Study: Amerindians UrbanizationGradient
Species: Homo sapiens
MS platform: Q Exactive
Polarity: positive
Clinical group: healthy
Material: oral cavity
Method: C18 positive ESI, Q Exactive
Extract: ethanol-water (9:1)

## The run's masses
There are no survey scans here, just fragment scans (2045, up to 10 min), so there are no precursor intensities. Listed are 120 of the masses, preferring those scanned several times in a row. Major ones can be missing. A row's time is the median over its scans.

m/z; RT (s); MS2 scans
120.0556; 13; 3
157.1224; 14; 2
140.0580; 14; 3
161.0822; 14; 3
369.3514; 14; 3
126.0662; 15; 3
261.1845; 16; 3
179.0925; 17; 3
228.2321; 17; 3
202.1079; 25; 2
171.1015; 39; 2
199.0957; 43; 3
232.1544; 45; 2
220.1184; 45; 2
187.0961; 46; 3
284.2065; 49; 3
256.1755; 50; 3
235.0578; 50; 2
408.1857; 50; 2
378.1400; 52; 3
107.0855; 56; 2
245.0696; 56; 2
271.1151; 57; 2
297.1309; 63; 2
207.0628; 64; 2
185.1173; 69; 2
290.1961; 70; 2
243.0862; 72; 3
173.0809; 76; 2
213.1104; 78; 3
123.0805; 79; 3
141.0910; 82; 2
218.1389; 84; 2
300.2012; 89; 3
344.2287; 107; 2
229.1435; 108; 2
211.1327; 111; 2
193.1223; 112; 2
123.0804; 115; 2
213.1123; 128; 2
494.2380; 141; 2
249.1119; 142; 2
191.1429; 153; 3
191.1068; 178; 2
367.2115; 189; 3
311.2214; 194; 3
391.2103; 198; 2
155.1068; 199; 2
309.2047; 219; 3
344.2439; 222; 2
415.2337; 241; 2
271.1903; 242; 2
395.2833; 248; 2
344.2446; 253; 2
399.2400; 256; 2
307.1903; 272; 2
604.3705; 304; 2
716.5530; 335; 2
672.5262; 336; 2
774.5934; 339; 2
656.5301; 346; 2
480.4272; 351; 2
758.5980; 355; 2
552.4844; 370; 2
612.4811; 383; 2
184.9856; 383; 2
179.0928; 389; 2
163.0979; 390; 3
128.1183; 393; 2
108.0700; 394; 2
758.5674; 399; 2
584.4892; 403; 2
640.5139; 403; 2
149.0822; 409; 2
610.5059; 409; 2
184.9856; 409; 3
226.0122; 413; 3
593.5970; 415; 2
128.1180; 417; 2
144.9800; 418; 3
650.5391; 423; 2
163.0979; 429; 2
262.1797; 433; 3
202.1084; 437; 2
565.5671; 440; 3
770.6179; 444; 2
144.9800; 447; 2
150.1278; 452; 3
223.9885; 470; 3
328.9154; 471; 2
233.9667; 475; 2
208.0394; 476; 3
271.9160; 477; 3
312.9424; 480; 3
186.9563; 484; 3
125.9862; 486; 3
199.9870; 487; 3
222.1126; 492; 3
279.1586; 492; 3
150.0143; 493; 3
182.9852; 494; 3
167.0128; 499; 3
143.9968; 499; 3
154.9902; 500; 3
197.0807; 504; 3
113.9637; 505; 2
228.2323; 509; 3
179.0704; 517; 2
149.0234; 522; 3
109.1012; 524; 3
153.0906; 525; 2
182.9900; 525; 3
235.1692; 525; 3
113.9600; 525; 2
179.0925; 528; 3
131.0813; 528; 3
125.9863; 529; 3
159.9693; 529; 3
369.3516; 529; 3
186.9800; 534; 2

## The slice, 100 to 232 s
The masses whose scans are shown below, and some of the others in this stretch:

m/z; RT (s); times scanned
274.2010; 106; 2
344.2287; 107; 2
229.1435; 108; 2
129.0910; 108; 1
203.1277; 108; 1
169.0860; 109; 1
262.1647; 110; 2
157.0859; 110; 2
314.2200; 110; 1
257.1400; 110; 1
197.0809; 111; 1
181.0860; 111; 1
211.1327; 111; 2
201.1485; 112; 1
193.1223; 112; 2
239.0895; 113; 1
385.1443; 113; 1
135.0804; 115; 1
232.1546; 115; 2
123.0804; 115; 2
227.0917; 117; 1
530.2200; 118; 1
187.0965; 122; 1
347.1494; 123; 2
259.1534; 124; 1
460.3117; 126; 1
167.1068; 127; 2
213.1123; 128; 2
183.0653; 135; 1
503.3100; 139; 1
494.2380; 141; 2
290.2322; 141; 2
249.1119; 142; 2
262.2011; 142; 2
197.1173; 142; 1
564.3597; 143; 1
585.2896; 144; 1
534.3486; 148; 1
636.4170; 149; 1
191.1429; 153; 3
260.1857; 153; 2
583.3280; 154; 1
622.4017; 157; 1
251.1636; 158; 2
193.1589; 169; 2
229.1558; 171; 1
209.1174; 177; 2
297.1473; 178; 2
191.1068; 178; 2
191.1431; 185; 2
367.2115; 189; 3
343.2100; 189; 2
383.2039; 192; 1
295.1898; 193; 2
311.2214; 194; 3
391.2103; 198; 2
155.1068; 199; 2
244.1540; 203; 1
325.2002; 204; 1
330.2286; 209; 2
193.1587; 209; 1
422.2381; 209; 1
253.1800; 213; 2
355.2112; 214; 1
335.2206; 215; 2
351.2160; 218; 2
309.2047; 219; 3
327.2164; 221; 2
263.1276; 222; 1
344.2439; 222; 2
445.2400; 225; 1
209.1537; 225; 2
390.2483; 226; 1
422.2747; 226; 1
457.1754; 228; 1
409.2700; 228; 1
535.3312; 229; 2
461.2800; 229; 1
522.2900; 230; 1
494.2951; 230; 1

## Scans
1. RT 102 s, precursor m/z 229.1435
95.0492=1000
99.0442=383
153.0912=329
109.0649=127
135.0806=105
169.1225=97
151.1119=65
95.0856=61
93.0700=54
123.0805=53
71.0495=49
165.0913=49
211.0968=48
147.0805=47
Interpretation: Ion C12H21O4+, likely [M+H]+ of C12H20O4; structure open. Confidence 0.95.
Annotated peaks:
  71.0495 C4H7O+ loss of C8H14O3
  93.0700 C7H9+ loss of C5H12O4
  95.0492 C6H7O+ loss of C6H14O3
  95.0856 C7H11+ loss of C5H10O4
  99.0442 C5H7O2+ loss of C7H14O2
  109.0649 C7H9O+ loss of C5H12O3
  135.0806 C9H11O+
  147.0805 C10H11O+
  151.1119 C10H15O+ loss of C2H6O3
  153.0912 C9H13O2+ loss of C3H8O2
  165.0913 C10H13O2+
  169.1225 C10H17O2+ loss of C2H4O2

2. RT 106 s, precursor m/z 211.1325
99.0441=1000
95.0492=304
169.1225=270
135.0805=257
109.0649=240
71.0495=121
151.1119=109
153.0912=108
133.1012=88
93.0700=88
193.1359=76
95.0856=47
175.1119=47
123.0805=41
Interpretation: Appears at about the same time as scan 1, and together they fit one molecule, C12H20O4, as [M+H]+ there and [M+H-H2O]+ here. That would make the ion C12H19O3+.
Annotated peaks:
  71.0495 C4H7O+ loss of C8H12O2
  93.0700 C7H9+ loss of C5H10O3
  95.0492 C6H7O+ loss of C6H12O2
  95.0856 C7H11+ loss of C5H8O3
  99.0441 C5H7O2+ loss of C7H12O
  109.0649 C7H9O+ loss of C5H10O2
  133.1012 C10H13+ loss of C2H6O3
  135.0805 C9H11O+ loss of C3H8O2
  151.1119 C10H15O+ loss of C2H4O2
  153.0912 C9H13O2+ loss of C3H6O
  169.1225 C10H17O2+ loss of C2H2O
  175.1119 C12H15O+ loss of 2 H2O

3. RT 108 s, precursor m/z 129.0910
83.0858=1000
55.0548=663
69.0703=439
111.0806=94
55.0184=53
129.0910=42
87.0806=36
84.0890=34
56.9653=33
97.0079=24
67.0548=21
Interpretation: Ion formula C7H13O2+; adduct and structure open. Confidence 1.00. Class: Lactones.
Annotated peaks:
  55.0184 C3H3O+ loss of C4H10O
  55.0548 C4H7+ loss of C3H6O2
  69.0703 C5H9+ loss of C2H4O2
  83.0858 C6H11+ loss of CH2O2
  111.0806 C7H11O+ loss of H2O
  129.0910 precursor

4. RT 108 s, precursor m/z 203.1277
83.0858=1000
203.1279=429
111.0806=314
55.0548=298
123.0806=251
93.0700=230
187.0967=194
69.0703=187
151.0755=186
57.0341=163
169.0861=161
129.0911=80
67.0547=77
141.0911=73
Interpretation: Ion formula C10H19O4+; adduct and structure open. Confidence 1.00.
Ranked candidates:
  O=C(CCCCCCO)OCC(O)CO as [M+H-H2O]+ (in silico): 11%
  2,3-dihydroxypropyl hept-4-enoate, CCC=CCCC(=O)OCC(O)CO as [M+H]+: 4%
  other: 85%
Annotated peaks:
  55.0548 C4H7+ loss of C6H12O4
  57.0341 C3H5O+ loss of C7H14O3
  67.0547 C5H7+ loss of C5H12O4
  69.0703 C5H9+ loss of C5H10O4
  83.0858 C6H11+ loss of C4H8O4
  93.0700 C7H9+
  111.0806 C7H11O+ loss of C3H8O3
  129.0911 C7H13O2+ loss of C3H6O2
  141.0911 C8H13O2+ loss of C2H6O2
  151.0755 C9H11O2+
  169.0861 C9H13O3+
  187.0967 C9H15O4+ loss of CH4
  203.1279 precursor

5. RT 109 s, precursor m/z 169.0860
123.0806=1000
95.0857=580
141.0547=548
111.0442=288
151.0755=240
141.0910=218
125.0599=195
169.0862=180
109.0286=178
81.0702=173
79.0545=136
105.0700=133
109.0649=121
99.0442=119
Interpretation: Ion formula C9H13O3+; adduct and structure open. Confidence 1.00.
Annotated peaks:
  79.0545 C6H7+ loss of C3H6O3
  81.0702 C6H9+ loss of C3H4O3
  95.0857 C7H11+ loss of C2H2O3
  99.0442 C5H7O2+ loss of C4H6O
  105.0700 C8H9+ loss of CH2O2 + H2O
  109.0286 C6H5O2+ loss of C3H8O
  109.0649 C7H9O+ loss of C2H4O2
  111.0442 C6H7O2+ loss of C3H6O
  125.0599 C7H9O2+ loss of C2H4O
  141.0547 C7H9O3+ loss of C2H4
  141.0910 C8H13O2+ loss of CO
  151.0755 C9H11O2+ loss of H2O
  169.0862 precursor

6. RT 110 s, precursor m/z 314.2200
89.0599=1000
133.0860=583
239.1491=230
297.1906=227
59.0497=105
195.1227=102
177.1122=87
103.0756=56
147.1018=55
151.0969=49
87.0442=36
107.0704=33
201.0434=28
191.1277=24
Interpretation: By mass alone: 103.0756 C5H11O2+, 89.0599 C4H9O2+, 59.0497 C3H7O+. Often a marker: 89.0599 (polyethylene glycol unit); isomers are possible.

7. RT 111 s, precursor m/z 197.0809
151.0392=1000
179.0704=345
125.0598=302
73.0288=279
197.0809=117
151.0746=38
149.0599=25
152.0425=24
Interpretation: Ion formula C10H13O4+; adduct and structure open. Confidence 1.00. Class: Organooxygen compounds.
Annotated peaks:
  73.0288 C3H5O2+ loss of C7H8O2
  125.0598 C7H9O2+ loss of C3H4O2
  151.0392 C8H7O3+ loss of C2H6O
  179.0704 C10H11O3+ loss of H2O
  197.0809 precursor

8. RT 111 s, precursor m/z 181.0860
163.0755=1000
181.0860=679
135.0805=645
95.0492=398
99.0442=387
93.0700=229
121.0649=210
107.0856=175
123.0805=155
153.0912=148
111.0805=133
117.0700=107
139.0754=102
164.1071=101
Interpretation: Ion formula C10H13O3+; adduct and structure open. Confidence 1.00.
Annotated peaks:
  93.0700 C7H9+ loss of C3H4O3
  95.0492 C6H7O+ loss of C4H6O2
  99.0442 C5H7O2+ loss of C5H6O
  107.0856 C8H11+ loss of C2H2O3
  111.0805 C7H11O+ loss of C3H2O2
  117.0700 C9H9+ loss of CH2O2 + H2O
  121.0649 C8H9O+ loss of C2H4O2
  135.0805 C9H11O+ loss of CH2O2
  139.0754 C8H11O2+ loss of C2H2O
  153.0912 C9H13O2+ loss of CO
  163.0755 C10H11O2+ loss of H2O
  181.0860 precursor

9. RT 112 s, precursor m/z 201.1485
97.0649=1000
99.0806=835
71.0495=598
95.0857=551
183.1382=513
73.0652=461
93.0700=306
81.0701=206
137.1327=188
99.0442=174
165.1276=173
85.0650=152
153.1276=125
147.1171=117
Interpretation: Ion C11H21O3+, likely [M+H]+ of C11H20O3; structure open. Confidence 0.87.
Annotated peaks:
  71.0495 C4H7O+ loss of C7H14O2
  73.0652 C4H9O+ loss of C7H12O2
  81.0701 C6H9+ loss of C5H12O3
  85.0650 C5H9O+ loss of C6H12O2
  93.0700 C7H9+
  95.0857 C7H11+ loss of C4H10O3
  97.0649 C6H9O+ loss of C5H12O2
  99.0442 C5H7O2+ loss of C6H14O
  99.0806 C6H11O+ loss of C5H10O2
  137.1327 C10H17+ loss of CH2O2 + H2O
  147.1171 C11H15+ loss of 3 H2O
  153.1276 C10H17O+ loss of CH4O2
  165.1276 C11H17O+ loss of 2 H2O
  183.1382 C11H19O2+ loss of H2O

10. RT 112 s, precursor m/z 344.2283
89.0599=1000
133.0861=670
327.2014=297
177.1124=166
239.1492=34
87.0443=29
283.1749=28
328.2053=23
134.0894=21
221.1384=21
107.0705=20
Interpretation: [M+NH4]+ of C14H30O8: heptaethylene glycol, OCCOCCOCCOCCOCCOCCOCCO. Confidence 0.96. Class: Organooxygen compounds.
Ranked candidates for C14H30O8 [M+NH4]+:
  heptaethylene glycol, OCCOCCOCCOCCOCCOCCOCCO: 96%
  other: 4%
Annotated peaks:
  89.0599 C4H9O2+ (piece *CCOCCO)
  133.0861 C6H13O3+ (piece *CCOCCOCCO)
  177.1124 C8H17O4+ (piece *CCOCCOCCOCCO)
  327.2014 C14H31O8+ loss of NH3

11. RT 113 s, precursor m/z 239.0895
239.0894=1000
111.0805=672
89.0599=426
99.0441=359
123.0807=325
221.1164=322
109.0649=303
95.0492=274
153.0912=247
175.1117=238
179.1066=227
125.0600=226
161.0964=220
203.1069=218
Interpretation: Ion formula C10H16NaO5+; adduct and structure open. Another ion of the same compound would help confirm this. Confidence 0.97.
Annotated peaks:
  89.0599 C4H9O2+ loss of C6H7NaO3
  95.0492 C6H7O+ loss of C4H9NaO4
  99.0441 C5H7O2+ loss of C5H9NaO3
  109.0649 C7H9O+ loss of C3H7NaO4
  111.0805 C7H11O+ loss of C3H5NaO4
  125.0600 C7H9O2+ loss of C3H7NaO3
  153.0912 C9H13O2+ loss of CH3NaO3
  239.0894 precursor

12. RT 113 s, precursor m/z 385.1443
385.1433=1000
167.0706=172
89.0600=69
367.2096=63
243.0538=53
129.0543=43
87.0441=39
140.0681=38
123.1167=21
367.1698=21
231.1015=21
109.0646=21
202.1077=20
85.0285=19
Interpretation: By mass alone: 123.1167 C9H15+, 89.0600 C4H9O2+, 87.0441 C4H7O2+, 85.0285 C4H5O2+. Often a marker: 89.0600 (polyethylene glycol unit); isomers are possible.

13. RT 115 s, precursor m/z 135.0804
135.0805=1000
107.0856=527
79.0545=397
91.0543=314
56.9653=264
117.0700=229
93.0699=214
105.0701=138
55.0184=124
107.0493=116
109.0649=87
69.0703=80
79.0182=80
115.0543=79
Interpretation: Ion formula C9H11O+; adduct and structure open. Confidence 1.00.
Annotated peaks:
  55.0184 C3H3O+ loss of C6H8
  69.0703 C5H9+ loss of C4H2O
  79.0182 C5H3O+ loss of C4H8
  79.0545 C6H7+ loss of C3H4O
  91.0543 C7H7+ loss of C2H4O
  93.0699 C7H9+ loss of C2H2O
  105.0701 C8H9+ loss of CH2O
  107.0493 C7H7O+ loss of C2H4
  107.0856 C8H11+ loss of CO
  109.0649 C7H9O+ loss of C2H2
  117.0700 C9H9+ loss of H2O
  135.0805 precursor

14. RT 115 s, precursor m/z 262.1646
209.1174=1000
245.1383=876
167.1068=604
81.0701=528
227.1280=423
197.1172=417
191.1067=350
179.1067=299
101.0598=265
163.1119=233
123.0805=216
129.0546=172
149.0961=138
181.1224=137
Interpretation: Ion C12H24NO5+, likely [M+NH4]+ of C12H20O5; structure open. Confidence 1.00.
Annotated peaks:
  81.0701 C6H9+ loss of C6H15NO5
  101.0598 C5H9O2+ loss of C7H15NO3
  129.0546 C6H9O3+ loss of C6H15NO2
  149.0961 C10H13O+
  163.1119 C11H15O+
  167.1068 C10H15O2+
  179.1067 C11H15O2+
  181.1224 C11H17O2+
  191.1067 C12H15O2+
  197.1172 C11H17O3+
  209.1174 C12H17O3+ loss of 2 H2O + NH3
  227.1280 C12H19O4+ loss of H2O + NH3
  245.1383 C12H21O5+ loss of NH3

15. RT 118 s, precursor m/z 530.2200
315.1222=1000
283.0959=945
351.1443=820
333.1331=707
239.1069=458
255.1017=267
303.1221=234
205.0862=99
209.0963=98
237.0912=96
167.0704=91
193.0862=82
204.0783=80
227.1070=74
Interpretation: Ion formula probably C24H36NO12+. Confidence 0.59.
Annotated peaks:
  167.0704 C9H11O3+
  193.0862 C11H13O3+
  205.0862 C12H13O3+
  209.0963 C15H13O+
  227.1070 C15H15O2+
  237.0912 C16H13O2+
  239.1069 C16H15O2+
  255.1017 C16H15O3+
  283.0959 C17H15O4+
  303.1221 C17H19O5+
  333.1331 C18H21O6+ loss of C6H15NO6
  351.1443 C18H23O7+ loss of C6H13NO5

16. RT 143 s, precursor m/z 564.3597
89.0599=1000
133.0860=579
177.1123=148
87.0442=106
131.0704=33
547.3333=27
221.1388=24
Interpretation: [M+NH4]+, C24H50O13, O(CCOCCOCCOCCOCCO)CCOCCOCCOCCOCCOCCOCCO, dodecaethylene glycol [level 2]. Compound class: Organic oxygen compounds > Organooxygen compounds.
Annotated peaks:
  87.0442 C4H7O2+
  89.0599 C4H9O2+ (piece *CCOCCO)
  131.0704 C6H11O3+
  133.0860 C6H13O3+ (piece *CCOCCOCCO)
  177.1123 C8H17O4+ (piece *CCOCCOCCOCCO)
  221.1388 C10H21O5+ (piece *CCOCCOCCOCCOCCO)
  547.3333 C24H51O13+ loss of NH3

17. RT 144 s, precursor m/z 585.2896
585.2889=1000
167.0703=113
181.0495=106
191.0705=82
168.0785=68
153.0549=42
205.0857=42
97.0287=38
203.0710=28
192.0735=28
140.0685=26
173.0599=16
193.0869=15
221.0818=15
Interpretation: Comes out with scan 16, and together they fit one molecule, C24H50O13, as [M+NH4]+ there and [M+K]+ here. Tentatively dodecaethylene glycol, OCCOCCOCCOCCOCCOCCOCCOCCOCCOCCOCCOCCO (C24H50O13, [M+K]+). Another ion of the same compound would help confirm this. Confidence 0.64.
Annotated peaks:
  97.0287 C5H5O2+
  153.0549 C8H9O3+
  167.0703 C9H11O3+
  168.0785 C9H12O3+•
  173.0599 C11H9O2+
  181.0495 C9H9O4+
  191.0705 C11H11O3+
  193.0869 C11H13O3+
  203.0710 C12H11O3+
  205.0857 C12H13O3+
  221.0818 C12H13O4+
  585.2889 precursor

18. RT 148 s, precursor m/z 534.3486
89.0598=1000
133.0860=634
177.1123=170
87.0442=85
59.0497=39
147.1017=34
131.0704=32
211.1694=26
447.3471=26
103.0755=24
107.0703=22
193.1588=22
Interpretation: Ion C23H52NO12+, likely [M+NH4]+ of C23H48O12; structure open. Confidence 0.80. Class: Organooxygen compounds.
Ranked candidates for C23H48O12 [M+NH4]+:
  COCCOCCOCCOCCOCCOCCOCCOCCOCCOCCOCCO: 13%
  CC(O)COCCOCCOCCOCCOCCOCCOCCOCCOCCOCCO: 4%
  other: 83%
Annotated peaks:
  87.0442 C4H7O2+
  89.0598 C4H9O2+
  133.0860 C6H13O3+
  177.1123 C8H17O4+

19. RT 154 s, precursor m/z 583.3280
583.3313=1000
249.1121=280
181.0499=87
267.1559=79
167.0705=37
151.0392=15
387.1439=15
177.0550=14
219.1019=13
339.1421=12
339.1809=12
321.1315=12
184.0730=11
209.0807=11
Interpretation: Ion C25H52NaO13+, likely [M+Na]+ of C25H52O13; structure open. Confidence 0.89. Class: Organooxygen compounds. Another ion of the same compound would help confirm this.
Annotated peaks:
  151.0392 C8H7O3+
  167.0705 C9H11O3+
  177.0550 C10H9O3+
  181.0499 C9H9O4+
  209.0807 C11H13O4+
  219.1019 C13H15O3+
  249.1121 C14H17O4+
  583.3313 precursor

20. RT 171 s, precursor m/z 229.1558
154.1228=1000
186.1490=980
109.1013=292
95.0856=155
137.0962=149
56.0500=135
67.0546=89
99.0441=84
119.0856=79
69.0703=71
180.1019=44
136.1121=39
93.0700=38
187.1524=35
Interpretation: Ion C11H21N2O3+, likely [M+H]+ of C11H20N2O3; structure open. Confidence 0.70.
Ranked candidates for C11H20N2O3 [M+H]+:
  Desthiobiotin methyl ester, COC(=O)CCCCCC1NC(=O)NC1C: 30%
  other: 70%
Annotated peaks:
  56.0500 C3H6N+ loss of C8H15NO3
  67.0546 C5H7+ loss of C6H14N2O3
  69.0703 C5H9+ loss of C6H12N2O3
  95.0856 C7H11+ loss of C4H10N2O3
  99.0441 C5H7O2+ loss of C6H14N2O
  109.1013 C8H13+ loss of C3H8N2O3
  119.0856 C9H11+
  137.0962 C9H13O+ loss of C2H8N2O2
  154.1228 C9H16NO+ loss of C2H5NO2
  180.1019 C10H14NO2+
  186.1490 C10H20NO2+ loss of HNCO

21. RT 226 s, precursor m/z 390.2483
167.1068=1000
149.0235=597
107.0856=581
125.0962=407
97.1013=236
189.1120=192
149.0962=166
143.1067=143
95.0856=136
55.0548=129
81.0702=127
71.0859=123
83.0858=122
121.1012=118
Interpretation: Ion C19H36NO7+, likely [M+NH4]+ of C19H32O7; structure open. Confidence 0.88.
Annotated peaks:
  55.0548 C4H7+
  71.0859 C5H11+
  81.0702 C6H9+
  83.0858 C6H11+
  95.0856 C7H11+
  97.1013 C7H13+
  107.0856 C8H11+
  143.1067 C8H15O2+
  149.0235 C8H5O3+
  149.0962 C10H13O+
  167.1068 C10H15O2+
  189.1120 C9H17O4+

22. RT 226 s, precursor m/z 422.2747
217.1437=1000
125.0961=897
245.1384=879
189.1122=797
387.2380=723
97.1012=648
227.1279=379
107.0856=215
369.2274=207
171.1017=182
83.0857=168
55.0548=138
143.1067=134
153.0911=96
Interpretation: Ion formula probably C20H40NO8+.
Annotated peaks:
  55.0548 C4H7+
  83.0857 C6H11+
  97.1012 C7H13+
  107.0856 C8H11+
  143.1067 C8H15O2+
  153.0911 C9H13O2+
  171.1017 C9H15O3+
  189.1122 C9H17O4+
  217.1437 C11H21O4+
  227.1279 C12H19O4+
  245.1384 C12H21O5+ loss of C8H19NO3
  369.2274 C20H33O6+ loss of 2 H2O + NH3
  387.2380 C20H35O7+ loss of H2O + NH3

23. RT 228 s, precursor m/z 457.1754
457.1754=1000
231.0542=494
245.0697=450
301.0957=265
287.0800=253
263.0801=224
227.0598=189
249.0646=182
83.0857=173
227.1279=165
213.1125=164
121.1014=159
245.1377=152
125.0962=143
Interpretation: Ion formula probably C22H26ClN6O3+. Another ion of the same compound would help confirm this. Confidence 0.52.
Annotated peaks:
  83.0857 C6H11+
  249.0646 C10H10ClN6+
  263.0801 C11H12ClN6+ loss of C11H14O3
  287.0800 C13H12ClN6+ loss of C9H14O3
  457.1754 precursor

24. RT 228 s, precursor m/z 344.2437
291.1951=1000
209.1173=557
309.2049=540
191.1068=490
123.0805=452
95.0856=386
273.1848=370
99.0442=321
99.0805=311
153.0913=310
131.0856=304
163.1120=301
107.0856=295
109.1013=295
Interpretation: Ion C18H34NO5+, likely [M+NH4]+ of C18H30O5; structure open. Confidence 0.77.
Annotated peaks:
  95.0856 C7H11+
  99.0442 C5H7O2+
  99.0805 C6H11O+
  107.0856 C8H11+
  109.1013 C8H13+
  131.0856 C10H11+
  153.0913 C9H13O2+ loss of C9H21NO3
  163.1120 C11H15O+
  273.1848 C18H25O2+
  291.1951 C18H27O3+ loss of 2 H2O + NH3
  309.2049 C18H29O4+ loss of H2O + NH3

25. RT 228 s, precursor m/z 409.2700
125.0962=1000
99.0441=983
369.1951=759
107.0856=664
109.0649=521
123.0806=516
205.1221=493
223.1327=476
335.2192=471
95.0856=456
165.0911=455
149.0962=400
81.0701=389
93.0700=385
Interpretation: By mass alone: 107.0856 C8H11+, 95.0856 C7H11+, 93.0700 C7H9+, 81.0701 C6H9+.

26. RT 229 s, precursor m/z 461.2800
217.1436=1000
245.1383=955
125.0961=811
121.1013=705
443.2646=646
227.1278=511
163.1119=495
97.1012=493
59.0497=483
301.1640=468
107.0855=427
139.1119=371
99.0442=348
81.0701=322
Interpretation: By mass alone: 107.0855 C8H11+, 97.1012 C7H13+, 81.0701 C6H9+, 59.0497 C3H7O+.

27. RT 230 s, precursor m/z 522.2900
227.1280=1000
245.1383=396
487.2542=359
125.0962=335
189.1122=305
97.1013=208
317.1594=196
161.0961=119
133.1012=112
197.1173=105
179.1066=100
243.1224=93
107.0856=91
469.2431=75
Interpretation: Ion formula probably C24H44NO11+.
Annotated peaks:
  97.1013 C7H13+
  107.0856 C8H11+
  133.1012 C10H13+
  161.0961 C11H13O+
  179.1066 C11H15O2+
  189.1122 C9H17O4+
  197.1173 C11H17O3+
  227.1280 C12H19O4+
  243.1224 C12H19O5+
  245.1383 C12H21O5+
  317.1594 C15H25O7+
  469.2431 C24H37O9+ loss of 2 H2O + NH3
  487.2542 C24H39O10+ loss of H2O + NH3

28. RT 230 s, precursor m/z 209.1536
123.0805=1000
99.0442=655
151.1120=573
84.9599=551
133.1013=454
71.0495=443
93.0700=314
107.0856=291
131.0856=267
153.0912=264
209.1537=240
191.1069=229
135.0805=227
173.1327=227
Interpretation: Ion C13H21O2+, likely [M+H]+ of C13H20O2; structure open. Confidence 0.77.
Ranked candidates for C13H20O2 [M+H]+:
  CC(=O)C=CC12OC1(C)CCCC2(C)C: 11%
  3,5,5-trimethyl-4-(3-oxobutyl)cyclohex-2-en-1-one, CC(=O)CCC1C(C)=CC(=O)CC1(C)C: 9%
  other: 80%
Annotated peaks:
  71.0495 C4H7O+ loss of C9H14O
  93.0700 C7H9+ loss of C6H12O2
  99.0442 C5H7O2+ loss of C8H14
  107.0856 C8H11+ loss of C5H10O2
  131.0856 C10H11+
  133.1013 C10H13+ loss of C3H8O2
  135.0805 C9H11O+ loss of C4H10O
  151.1120 C10H15O+ loss of C3H6O
  153.0912 C9H13O2+ loss of C4H8
  173.1327 C13H17+ loss of 2 H2O
  209.1537 precursor

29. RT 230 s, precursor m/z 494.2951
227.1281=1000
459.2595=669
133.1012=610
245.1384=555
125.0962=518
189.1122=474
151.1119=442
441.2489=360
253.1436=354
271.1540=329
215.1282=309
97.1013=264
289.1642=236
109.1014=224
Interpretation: Ion formula probably C23H44NO10+.
Annotated peaks:
  97.1013 C7H13+
  109.1014 C8H13+
  133.1012 C10H13+
  151.1119 C10H15O+
  189.1122 C9H17O4+
  215.1282 C11H19O4+
  227.1281 C12H19O4+
  245.1384 C12H21O5+
  253.1436 C14H21O4+
  271.1540 C14H23O5+
  289.1642 C14H25O6+
  441.2489 C23H37O8+ loss of 2 H2O + NH3
  459.2595 C23H39O9+ loss of H2O + NH3

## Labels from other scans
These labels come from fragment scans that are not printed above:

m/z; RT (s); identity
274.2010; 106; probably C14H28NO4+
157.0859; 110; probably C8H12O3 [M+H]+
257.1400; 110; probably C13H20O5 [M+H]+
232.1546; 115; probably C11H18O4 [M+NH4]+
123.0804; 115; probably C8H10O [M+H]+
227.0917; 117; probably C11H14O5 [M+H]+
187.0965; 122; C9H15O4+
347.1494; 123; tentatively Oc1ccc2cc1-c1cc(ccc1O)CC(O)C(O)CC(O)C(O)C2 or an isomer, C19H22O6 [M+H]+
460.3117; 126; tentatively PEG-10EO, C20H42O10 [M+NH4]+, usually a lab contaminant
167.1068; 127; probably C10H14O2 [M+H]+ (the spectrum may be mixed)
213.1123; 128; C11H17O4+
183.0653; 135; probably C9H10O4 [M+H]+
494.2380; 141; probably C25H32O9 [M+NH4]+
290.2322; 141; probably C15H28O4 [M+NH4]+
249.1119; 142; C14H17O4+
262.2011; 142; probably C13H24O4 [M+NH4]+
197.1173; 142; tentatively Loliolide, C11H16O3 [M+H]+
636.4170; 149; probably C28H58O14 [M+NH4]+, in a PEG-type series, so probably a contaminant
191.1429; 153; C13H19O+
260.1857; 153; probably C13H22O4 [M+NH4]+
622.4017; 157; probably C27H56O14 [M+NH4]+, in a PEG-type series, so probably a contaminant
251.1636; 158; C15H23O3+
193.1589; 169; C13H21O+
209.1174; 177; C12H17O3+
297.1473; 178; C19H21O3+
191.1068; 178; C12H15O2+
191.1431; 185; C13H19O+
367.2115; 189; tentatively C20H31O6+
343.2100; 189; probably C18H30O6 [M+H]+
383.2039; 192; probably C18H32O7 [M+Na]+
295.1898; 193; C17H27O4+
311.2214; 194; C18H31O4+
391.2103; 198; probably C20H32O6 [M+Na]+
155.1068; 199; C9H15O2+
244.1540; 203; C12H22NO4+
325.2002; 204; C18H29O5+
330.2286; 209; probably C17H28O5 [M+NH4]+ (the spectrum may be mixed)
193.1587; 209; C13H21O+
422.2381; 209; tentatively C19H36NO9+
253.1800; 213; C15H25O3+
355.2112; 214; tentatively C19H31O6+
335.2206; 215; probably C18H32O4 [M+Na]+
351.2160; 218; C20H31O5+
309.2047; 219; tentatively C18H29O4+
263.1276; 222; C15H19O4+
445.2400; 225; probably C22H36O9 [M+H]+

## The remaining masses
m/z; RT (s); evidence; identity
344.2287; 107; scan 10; heptaethylene glycol, C14H30O8 [M+NH4]+, usually a lab contaminant
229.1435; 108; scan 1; probably C12H20O4 [M+H]+
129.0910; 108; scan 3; C7H13O2+
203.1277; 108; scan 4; C10H19O4+
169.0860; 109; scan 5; C9H13O3+
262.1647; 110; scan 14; probably C12H20O5 [M+NH4]+
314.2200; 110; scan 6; unlabelled
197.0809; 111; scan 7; C10H13O4+
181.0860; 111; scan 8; C10H13O3+
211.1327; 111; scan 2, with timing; probably [M+H-H2O]+ of the molecule that gives 229.1435 (C12H20O4)
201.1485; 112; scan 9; probably C11H20O3 [M+H]+
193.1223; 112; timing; probably [M+H-2H2O]+ of the molecule that gives 229.1435 (C12H20O4)
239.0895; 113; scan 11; probably C10H16NaO5+
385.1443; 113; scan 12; unlabelled
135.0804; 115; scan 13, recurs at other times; C9H11O+ (perhaps background, or a peak's tail)
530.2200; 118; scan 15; tentatively C24H36NO12+
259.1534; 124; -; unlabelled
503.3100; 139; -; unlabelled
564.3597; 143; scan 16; putatively dodecaethylene glycol, C24H50O13 [M+NH4]+, usually a lab contaminant
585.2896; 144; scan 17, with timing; probably [M+K]+ of the molecule that gives 564.3597 (putatively dodecaethylene glycol), usually a lab contaminant
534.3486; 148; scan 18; probably C23H48O12 [M+NH4]+, in a PEG-type series, so probably a contaminant
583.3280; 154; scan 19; probably C25H52O13 [M+Na]+
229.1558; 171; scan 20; probably C11H20N2O3 [M+H]+
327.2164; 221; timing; probably [M+H]+ of the molecule that gives 344.2439 (C18H30O5)
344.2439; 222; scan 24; probably C18H30O5 [M+NH4]+
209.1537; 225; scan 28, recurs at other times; probably C13H20O2 [M+H]+ (perhaps background, or a peak's tail)
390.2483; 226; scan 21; probably C19H32O7 [M+NH4]+
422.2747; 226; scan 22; tentatively C20H40NO8+
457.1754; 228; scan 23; tentatively C22H26ClN6O3+
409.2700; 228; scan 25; unlabelled
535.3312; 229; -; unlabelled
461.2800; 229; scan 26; unlabelled
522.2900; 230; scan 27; tentatively C24H44NO11+
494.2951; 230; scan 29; tentatively C23H44NO10+

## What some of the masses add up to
- At 108 s, 3 masses probably come from one molecule, C12H20O4: 229.1435 [M+H]+, 211.1327 [M+H-H2O]+ and 193.1223 [M+H-2H2O]+.
- At 143 s, 2 masses probably come from one molecule, putatively dodecaethylene glycol (C24H50O13), usually a lab contaminant: 564.3597 [M+NH4]+ and 585.2896 [M+K]+.
- At 222 s, 2 masses probably come from one molecule, C18H30O5: 344.2439 [M+NH4]+ and 327.2164 [M+H]+.